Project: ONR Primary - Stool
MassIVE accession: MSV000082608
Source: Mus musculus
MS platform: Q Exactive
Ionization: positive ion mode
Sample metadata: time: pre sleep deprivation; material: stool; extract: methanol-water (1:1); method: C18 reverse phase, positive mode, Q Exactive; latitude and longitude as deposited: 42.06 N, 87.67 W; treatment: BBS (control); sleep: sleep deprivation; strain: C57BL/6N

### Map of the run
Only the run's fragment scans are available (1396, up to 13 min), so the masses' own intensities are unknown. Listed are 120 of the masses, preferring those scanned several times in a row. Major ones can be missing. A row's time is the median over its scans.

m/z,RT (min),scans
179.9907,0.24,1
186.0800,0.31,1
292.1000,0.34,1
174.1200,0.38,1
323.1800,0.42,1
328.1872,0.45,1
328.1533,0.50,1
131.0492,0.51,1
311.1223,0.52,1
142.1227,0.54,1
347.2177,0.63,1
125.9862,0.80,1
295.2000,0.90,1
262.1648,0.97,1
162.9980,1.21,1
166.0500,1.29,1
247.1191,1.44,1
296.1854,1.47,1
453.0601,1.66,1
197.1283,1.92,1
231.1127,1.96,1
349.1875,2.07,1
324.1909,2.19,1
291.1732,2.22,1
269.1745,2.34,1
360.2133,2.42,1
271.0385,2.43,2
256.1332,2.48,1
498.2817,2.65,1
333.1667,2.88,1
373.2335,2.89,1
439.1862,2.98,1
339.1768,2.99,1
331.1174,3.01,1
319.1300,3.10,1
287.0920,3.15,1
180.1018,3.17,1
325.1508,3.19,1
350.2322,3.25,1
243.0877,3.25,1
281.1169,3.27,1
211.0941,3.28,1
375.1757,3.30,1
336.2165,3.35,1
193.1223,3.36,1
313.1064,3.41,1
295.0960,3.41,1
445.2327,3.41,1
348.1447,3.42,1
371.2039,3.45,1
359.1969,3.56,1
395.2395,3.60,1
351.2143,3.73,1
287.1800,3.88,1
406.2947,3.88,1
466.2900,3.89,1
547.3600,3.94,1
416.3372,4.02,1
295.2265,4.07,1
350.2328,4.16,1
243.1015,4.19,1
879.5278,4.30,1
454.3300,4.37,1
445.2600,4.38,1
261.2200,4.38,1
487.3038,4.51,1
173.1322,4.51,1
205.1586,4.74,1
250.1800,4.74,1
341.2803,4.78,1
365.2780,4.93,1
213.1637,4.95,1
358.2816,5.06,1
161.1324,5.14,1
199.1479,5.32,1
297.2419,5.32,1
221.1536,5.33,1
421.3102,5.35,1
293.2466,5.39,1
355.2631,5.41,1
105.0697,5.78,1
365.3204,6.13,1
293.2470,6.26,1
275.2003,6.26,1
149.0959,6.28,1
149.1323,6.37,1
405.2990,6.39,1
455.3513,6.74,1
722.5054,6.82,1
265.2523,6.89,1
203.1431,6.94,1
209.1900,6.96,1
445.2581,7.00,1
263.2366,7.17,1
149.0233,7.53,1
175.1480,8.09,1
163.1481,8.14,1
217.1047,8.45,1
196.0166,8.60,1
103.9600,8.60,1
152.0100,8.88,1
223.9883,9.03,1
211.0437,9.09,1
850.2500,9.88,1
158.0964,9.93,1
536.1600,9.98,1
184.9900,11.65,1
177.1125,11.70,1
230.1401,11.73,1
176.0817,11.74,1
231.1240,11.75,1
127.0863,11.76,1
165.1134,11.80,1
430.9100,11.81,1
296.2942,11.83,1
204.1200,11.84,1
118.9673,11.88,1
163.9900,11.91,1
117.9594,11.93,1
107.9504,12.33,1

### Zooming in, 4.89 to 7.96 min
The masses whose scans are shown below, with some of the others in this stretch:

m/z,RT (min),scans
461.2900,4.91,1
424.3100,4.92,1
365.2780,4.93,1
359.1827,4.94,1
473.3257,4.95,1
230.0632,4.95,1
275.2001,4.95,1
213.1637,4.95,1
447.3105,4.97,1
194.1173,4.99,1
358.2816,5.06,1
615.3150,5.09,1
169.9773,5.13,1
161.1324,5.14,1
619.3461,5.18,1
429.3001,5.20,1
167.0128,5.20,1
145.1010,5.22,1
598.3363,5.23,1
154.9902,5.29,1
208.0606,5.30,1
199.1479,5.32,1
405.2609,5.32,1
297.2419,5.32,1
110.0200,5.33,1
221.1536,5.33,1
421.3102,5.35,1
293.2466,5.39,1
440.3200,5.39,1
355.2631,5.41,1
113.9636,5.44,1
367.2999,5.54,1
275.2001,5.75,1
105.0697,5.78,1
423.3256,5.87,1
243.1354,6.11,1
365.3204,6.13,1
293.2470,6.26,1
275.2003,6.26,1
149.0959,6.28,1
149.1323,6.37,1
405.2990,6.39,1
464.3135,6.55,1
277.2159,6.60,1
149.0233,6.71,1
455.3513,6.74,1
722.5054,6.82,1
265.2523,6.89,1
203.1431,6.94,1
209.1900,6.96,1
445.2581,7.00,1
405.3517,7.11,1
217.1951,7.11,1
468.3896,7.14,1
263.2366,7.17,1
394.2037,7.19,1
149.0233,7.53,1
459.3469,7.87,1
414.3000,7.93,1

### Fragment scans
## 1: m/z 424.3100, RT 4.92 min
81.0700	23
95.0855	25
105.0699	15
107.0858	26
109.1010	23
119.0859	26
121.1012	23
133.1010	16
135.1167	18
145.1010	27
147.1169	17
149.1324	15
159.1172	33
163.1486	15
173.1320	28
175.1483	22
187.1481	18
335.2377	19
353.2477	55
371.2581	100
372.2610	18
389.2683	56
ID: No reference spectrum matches. No confident formula. Low-mass fragments fit 173.1320 C13H17+, 163.1486 C12H19+, 159.1172 C12H15+, 149.1324 C11H17+, 147.1169 C11H15+, 145.1010 C11H13+, 135.1167 C10H15+, 133.1010 C10H13+, 121.1012 C9H13+, 119.0859 C9H11+, 109.1010 C8H13+, 107.0858 C8H11+, 105.0699 C8H9+, 95.0855 C7H11+, 81.0700 C6H9+.

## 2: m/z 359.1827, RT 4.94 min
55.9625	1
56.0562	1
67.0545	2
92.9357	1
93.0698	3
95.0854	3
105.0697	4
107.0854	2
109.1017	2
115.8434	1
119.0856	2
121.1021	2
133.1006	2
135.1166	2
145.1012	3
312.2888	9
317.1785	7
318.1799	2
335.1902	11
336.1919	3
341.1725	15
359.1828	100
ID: Ion C19H28NaO5+, likely [M+Na]+ of C19H28O5; structure open.
Annotated peaks:
m/z 359.1828 C19H28NaO5+ precursor
m/z 341.1725 C19H26NaO4+
m/z 145.1012 C11H13+
m/z 135.1166 C10H15+
m/z 133.1006 C10H13+
m/z 121.1021 C9H13+
m/z 119.0856 C9H11+
m/z 109.1017 C8H13+
m/z 107.0854 C8H11+
m/z 105.0697 C8H9+
m/z 95.0854 C7H11+
m/z 93.0698 C7H9+
m/z 67.0545 C5H7+

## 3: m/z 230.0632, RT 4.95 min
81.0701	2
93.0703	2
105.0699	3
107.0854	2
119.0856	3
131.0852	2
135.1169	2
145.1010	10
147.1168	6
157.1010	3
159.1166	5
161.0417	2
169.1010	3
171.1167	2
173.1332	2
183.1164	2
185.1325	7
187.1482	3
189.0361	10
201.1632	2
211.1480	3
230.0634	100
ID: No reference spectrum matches. No confident formula. Low-mass fragments fit 131.0852 C10H11+, 105.0699 C8H9+.

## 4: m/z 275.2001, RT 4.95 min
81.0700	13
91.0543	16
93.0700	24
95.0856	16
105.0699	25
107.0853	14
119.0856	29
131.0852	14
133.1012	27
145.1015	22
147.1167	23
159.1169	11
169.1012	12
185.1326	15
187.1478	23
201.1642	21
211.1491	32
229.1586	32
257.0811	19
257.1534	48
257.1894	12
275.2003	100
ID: Ion formula C18H27O2+; adduct and structure open.
Annotated peaks:
m/z 275.2003 C18H27O2+ precursor
m/z 257.1894 C18H25O+
m/z 229.1586 C16H21O+
m/z 211.1491 C16H19+
m/z 201.1642 C15H21+
m/z 187.1478 C14H19+
m/z 185.1326 C14H17+
m/z 159.1169 C12H15+
m/z 147.1167 C11H15+
m/z 145.1015 C11H13+
m/z 133.1012 C10H13+
m/z 131.0852 C10H11+
m/z 119.0856 C9H11+
m/z 107.0853 C8H11+
m/z 105.0699 C8H9+
m/z 95.0856 C7H11+
m/z 93.0700 C7H9+
m/z 91.0543 C7H7+
m/z 81.0700 C6H9+

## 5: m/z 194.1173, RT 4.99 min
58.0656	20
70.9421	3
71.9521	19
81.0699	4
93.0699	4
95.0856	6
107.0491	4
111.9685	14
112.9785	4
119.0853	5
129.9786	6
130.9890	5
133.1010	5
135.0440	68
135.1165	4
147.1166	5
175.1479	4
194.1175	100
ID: Ion C11H16NO2+, likely [M]+ of C11H16NO2; structure open.
Annotated peaks:
m/z 194.1175 C11H16NO2+ precursor
m/z 135.1165 C10H15+
m/z 135.0440 C8H7O2+
m/z 133.1010 C10H13+
m/z 119.0853 C9H11+
m/z 107.0491 C7H7O+
m/z 95.0856 C7H11+
m/z 93.0699 C7H9+
m/z 81.0699 C6H9+
m/z 58.0656 C3H8N+
Candidates for C11H16NO2 [M]+, with the chance of each:
(4-carboxyphenyl)methyl-trimethylazanium, C[N+](C)(C)Cc1ccc(C(=O)O)cc1: 0.48
(3-carboxyphenyl)methyl-trimethylazanium, C[N+](C)(C)Cc1cccc(C(=O)O)c1: 0.03
none of these: 0.49

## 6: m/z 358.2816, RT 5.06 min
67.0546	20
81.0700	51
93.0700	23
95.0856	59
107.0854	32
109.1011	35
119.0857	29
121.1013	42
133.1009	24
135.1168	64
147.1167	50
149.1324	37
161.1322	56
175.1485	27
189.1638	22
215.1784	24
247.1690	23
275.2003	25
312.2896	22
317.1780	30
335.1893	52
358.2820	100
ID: Ion formula C24H37O2+; adduct and structure open. What was isolated is the M+1 isotope of that ion.

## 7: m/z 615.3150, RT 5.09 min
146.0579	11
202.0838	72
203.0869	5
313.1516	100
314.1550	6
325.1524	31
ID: [M+Na]+ of C33H44N4O6, probably Urobilinogen, CCC1=C(C)C(Cc2[nH]c(Cc3[nH]c(CC4NC(=O)C(C)=C4CC)c(C)c3CCC(=O)O)c(CCC(=O)O)c2C)NC1=O. Class: Tetrapyrroles and derivatives.
Annotated peaks:
m/z 325.1524 C17H22N2NaO3+
m/z 202.0838 C10H13NNaO2+
m/z 146.0579 C7H9NNaO+
Candidates for C33H44N4O6 [M+Na]+, with the chance of each:
Urobilinogen, CCC1=C(C)C(Cc2[nH]c(Cc3[nH]c(CC4NC(=O)C(C)=C4CC)c(C)c3CCC(=O)O)c(CCC(=O)O)c2C)NC1=O: 0.73
CCC1=C(C)C(Cc2[nH]c(Cc3[nH]c(CC4NC(=O)C(CC)=C4C)c(C)c3CCC(=O)O)c(CCC(=O)O)c2C)NC1=O: 0.08
none of these: 0.19

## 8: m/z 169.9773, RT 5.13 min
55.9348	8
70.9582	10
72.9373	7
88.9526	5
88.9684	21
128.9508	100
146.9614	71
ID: Reads as inorganic or metal-containing ion.

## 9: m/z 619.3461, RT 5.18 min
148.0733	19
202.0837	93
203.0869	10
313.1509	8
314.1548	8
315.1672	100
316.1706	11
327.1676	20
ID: [M+Na]+ of C33H48N4O6, probably Stercobilinogen, CCC1C(=O)NC(Cc2[nH]c(Cc3[nH]c(CC4NC(=O)C(C)C4CC)c(C)c3CCC(=O)O)c(CCC(=O)O)c2C)C1C.
Annotated peaks:
m/z 314.1548 C22H20NO+
m/z 313.1509 C13H21N4O5+
m/z 202.0837 C10H13NNaO2+
m/z 148.0733 C7H11NNaO+
Candidates for C33H48N4O6 [M+Na]+, with the chance of each:
Stercobilinogen, CCC1C(=O)NC(Cc2[nH]c(Cc3[nH]c(CC4NC(=O)C(C)C4CC)c(C)c3CCC(=O)O)c(CCC(=O)O)c2C)C1C: 0.77
none of these: 0.23

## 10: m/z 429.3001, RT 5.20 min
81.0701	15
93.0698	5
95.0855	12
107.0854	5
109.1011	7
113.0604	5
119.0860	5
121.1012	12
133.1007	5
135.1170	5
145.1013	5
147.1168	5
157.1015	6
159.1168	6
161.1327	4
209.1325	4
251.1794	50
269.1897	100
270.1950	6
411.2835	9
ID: Ion C27H41O4+, likely [M+H]+ of C27H40O4; structure open.
Annotated peaks:
m/z 269.1897 C19H25O+
m/z 251.1794 C19H23+
m/z 209.1325 C16H17+
m/z 161.1327 C12H17+
m/z 159.1168 C12H15+
m/z 157.1015 C12H13+
m/z 147.1168 C11H15+
m/z 145.1013 C11H13+
m/z 135.1170 C10H15+
m/z 133.1007 C10H13+
m/z 121.1012 C9H13+
m/z 119.0860 C9H11+
m/z 113.0604 C6H9O2+
m/z 109.1011 C8H13+
m/z 107.0854 C8H11+
m/z 95.0855 C7H11+
m/z 93.0698 C7H9+
m/z 81.0701 C6H9+
Candidates for C27H40O4 [M+H]+, with the chance of each:
Neoruscogenin, C=C1CCC2(OC1)OC1CC3C4CC=C5CC(O)CC(O)C5(C)C4CCC3(C)C1C2C: 0.15
none of these: 0.85

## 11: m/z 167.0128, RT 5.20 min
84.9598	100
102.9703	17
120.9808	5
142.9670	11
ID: Reads as inorganic or metal-containing ion.

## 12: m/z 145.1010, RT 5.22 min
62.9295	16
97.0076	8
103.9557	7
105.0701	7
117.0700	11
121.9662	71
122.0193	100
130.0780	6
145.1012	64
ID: Ion formula probably C11H13+. Possibly formed in the source. Much of the strong signal is not assigned to this ion.

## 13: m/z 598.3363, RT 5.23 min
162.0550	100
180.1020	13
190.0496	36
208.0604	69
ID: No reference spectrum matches. Ranked ion formulas (unconfirmed): C34H48NO8+, score 0.69. If C34H48NO8+: peaks explained: 208.0604 C10H10NO4+, 190.0496 C10H8NO3+, 180.1020 C10H14NO2+, 162.0550 C9H8NO2+.

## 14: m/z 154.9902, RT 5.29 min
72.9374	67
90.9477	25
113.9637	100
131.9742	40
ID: Reads as inorganic or metal-containing ion.

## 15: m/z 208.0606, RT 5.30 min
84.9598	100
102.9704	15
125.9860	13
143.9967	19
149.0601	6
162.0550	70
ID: Ion C10H10NO4+, likely [M+H]+ of C10H9NO4; structure open. Much of the strong signal is not assigned to this ion.

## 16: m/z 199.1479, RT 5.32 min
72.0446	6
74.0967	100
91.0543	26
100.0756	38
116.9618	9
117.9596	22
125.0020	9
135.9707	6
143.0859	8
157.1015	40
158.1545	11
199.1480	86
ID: Ion formula probably C15H19+.

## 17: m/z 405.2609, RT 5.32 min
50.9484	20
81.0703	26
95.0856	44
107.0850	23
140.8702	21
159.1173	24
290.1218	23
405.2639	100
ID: Ion formula probably C22H38NaO5+. A better scan would help confirm this.
Annotated peaks:
m/z 405.2639 C22H38NaO5+ precursor
m/z 159.1173 C12H15+
m/z 107.0850 C8H11+
m/z 95.0856 C7H11+
m/z 81.0703 C6H9+

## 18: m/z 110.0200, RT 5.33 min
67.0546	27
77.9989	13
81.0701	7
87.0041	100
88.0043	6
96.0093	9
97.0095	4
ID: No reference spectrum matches. No confident formula.

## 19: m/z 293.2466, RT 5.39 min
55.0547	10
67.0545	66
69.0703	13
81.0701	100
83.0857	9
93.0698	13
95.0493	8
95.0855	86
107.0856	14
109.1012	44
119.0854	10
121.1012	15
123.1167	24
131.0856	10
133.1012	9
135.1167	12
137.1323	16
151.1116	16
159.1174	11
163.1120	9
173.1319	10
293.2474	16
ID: Tentatively the lipid FA 18:3 methyl ester (C19H32O2, [M+H]+).
Annotated peaks:
m/z 293.2474 C19H33O2+ precursor
m/z 163.1120 C11H15O+
m/z 159.1174 C12H15+
m/z 151.1116 C10H15O+
m/z 137.1323 C10H17+
m/z 135.1167 C10H15+
m/z 133.1012 C10H13+
m/z 131.0856 C10H11+
m/z 123.1167 C9H15+
m/z 121.1012 C9H13+
m/z 119.0854 C9H11+
m/z 109.1012 C8H13+
m/z 107.0856 C8H11+
m/z 95.0855 C7H11+
m/z 95.0493 C6H7O+
m/z 93.0698 C7H9+
m/z 83.0857 C6H11+
m/z 81.0701 C6H9+
m/z 69.0703 C5H9+
m/z 67.0545 C5H7+
m/z 55.0547 C4H7+

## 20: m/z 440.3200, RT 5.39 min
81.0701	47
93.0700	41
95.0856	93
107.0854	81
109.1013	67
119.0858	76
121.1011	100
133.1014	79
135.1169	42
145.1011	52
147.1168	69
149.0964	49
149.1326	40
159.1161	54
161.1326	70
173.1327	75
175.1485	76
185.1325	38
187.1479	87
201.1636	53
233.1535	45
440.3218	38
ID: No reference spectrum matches. Ranked ion formulas (unconfirmed): C25H46NO3S+, score 0.36; C21H46NO8+, score 0.10. Low-mass fragments fit 173.1327 C13H17+, 161.1326 C12H17+, 149.1326 C11H17+, 149.0964 C10H13O+, 147.1168 C11H15+, 145.1011 C11H13+, 135.1169 C10H15+, 133.1014 C10H13+, 121.1011 C9H13+, 119.0858 C9H11+, 109.1013 C8H13+, 107.0854 C8H11+, 95.0856 C7H11+, 93.0700 C7H9+, 81.0701 C6H9+.

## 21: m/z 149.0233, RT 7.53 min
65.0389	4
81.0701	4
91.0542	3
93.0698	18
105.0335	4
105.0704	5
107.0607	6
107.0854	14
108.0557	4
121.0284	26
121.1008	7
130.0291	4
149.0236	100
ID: Ion formula C8H5O3+; adduct and structure open.

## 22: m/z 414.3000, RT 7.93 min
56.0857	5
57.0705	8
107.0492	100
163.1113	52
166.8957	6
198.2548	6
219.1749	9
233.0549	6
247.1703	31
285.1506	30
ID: Ion C26H40NO3+, likely [M+NH4]+ of C26H36O3; structure open.
Annotated peaks:
m/z 247.1703 C16H23O2+
m/z 219.1749 C15H23O+
m/z 163.1113 C11H15O+
m/z 107.0492 C7H7O+
m/z 57.0705 C4H9+

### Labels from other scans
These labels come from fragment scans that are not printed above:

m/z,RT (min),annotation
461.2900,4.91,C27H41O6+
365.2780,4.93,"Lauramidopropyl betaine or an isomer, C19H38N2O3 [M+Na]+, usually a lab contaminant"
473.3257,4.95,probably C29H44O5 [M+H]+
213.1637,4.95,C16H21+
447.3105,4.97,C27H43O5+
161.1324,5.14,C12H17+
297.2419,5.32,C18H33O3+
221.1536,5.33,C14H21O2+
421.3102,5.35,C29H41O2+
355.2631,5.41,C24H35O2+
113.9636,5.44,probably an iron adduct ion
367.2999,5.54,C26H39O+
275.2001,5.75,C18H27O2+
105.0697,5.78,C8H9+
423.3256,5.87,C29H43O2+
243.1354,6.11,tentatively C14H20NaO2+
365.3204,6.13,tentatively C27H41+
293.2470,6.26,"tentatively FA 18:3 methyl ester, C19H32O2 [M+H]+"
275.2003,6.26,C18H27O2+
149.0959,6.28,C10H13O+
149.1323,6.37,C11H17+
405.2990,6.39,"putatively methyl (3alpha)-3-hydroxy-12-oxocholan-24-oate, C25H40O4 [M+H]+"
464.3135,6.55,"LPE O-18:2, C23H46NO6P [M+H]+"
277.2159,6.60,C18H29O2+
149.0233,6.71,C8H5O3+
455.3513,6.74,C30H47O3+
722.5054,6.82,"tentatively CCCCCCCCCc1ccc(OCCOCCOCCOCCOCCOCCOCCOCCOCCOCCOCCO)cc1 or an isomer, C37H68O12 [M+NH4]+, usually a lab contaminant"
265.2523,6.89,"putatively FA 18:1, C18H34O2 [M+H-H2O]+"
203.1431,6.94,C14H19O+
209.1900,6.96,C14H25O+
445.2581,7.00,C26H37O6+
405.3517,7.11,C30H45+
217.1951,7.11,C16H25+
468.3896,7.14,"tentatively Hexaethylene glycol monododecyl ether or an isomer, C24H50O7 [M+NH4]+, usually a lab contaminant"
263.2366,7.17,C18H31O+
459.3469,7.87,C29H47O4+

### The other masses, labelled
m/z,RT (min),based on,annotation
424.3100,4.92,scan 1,unlabelled
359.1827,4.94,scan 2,probably C19H28O5 [M+Na]+
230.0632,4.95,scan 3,unlabelled
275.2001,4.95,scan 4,C18H27O2+
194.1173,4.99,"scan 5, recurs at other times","probably C11H16NO2 [M]+ (perhaps background, or a peak's tail)"
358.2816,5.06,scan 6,perhaps an isotope peak of C24H37O2+
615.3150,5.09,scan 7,"likely Urobilinogen, C33H44N4O6 [M+Na]+"
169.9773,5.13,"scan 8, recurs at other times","probably an inorganic or metal-containing ion (perhaps background, or a peak's tail)"
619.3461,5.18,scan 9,"likely Stercobilinogen, C33H48N4O6 [M+Na]+"
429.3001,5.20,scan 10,probably C27H40O4 [M+H]+
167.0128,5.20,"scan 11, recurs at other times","probably an inorganic or metal-containing ion (perhaps background, or a peak's tail)"
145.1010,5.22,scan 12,tentatively C11H13+ (the spectrum may be mixed)
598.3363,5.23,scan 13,unlabelled
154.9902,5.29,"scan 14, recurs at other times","probably an inorganic or metal-containing ion (perhaps background, or a peak's tail)"
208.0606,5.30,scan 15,probably C10H9NO4 [M+H]+ (the spectrum may be mixed)
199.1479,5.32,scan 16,tentatively C15H19+
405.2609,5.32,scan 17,tentatively C22H38NaO5+
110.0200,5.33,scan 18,unlabelled
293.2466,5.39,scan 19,"tentatively FA 18:3 methyl ester, C19H32O2 [M+H]+"
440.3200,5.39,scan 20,unlabelled
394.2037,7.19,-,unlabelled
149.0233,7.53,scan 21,probably C8H5O3+
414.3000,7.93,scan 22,probably C26H36O3 [M+NH4]+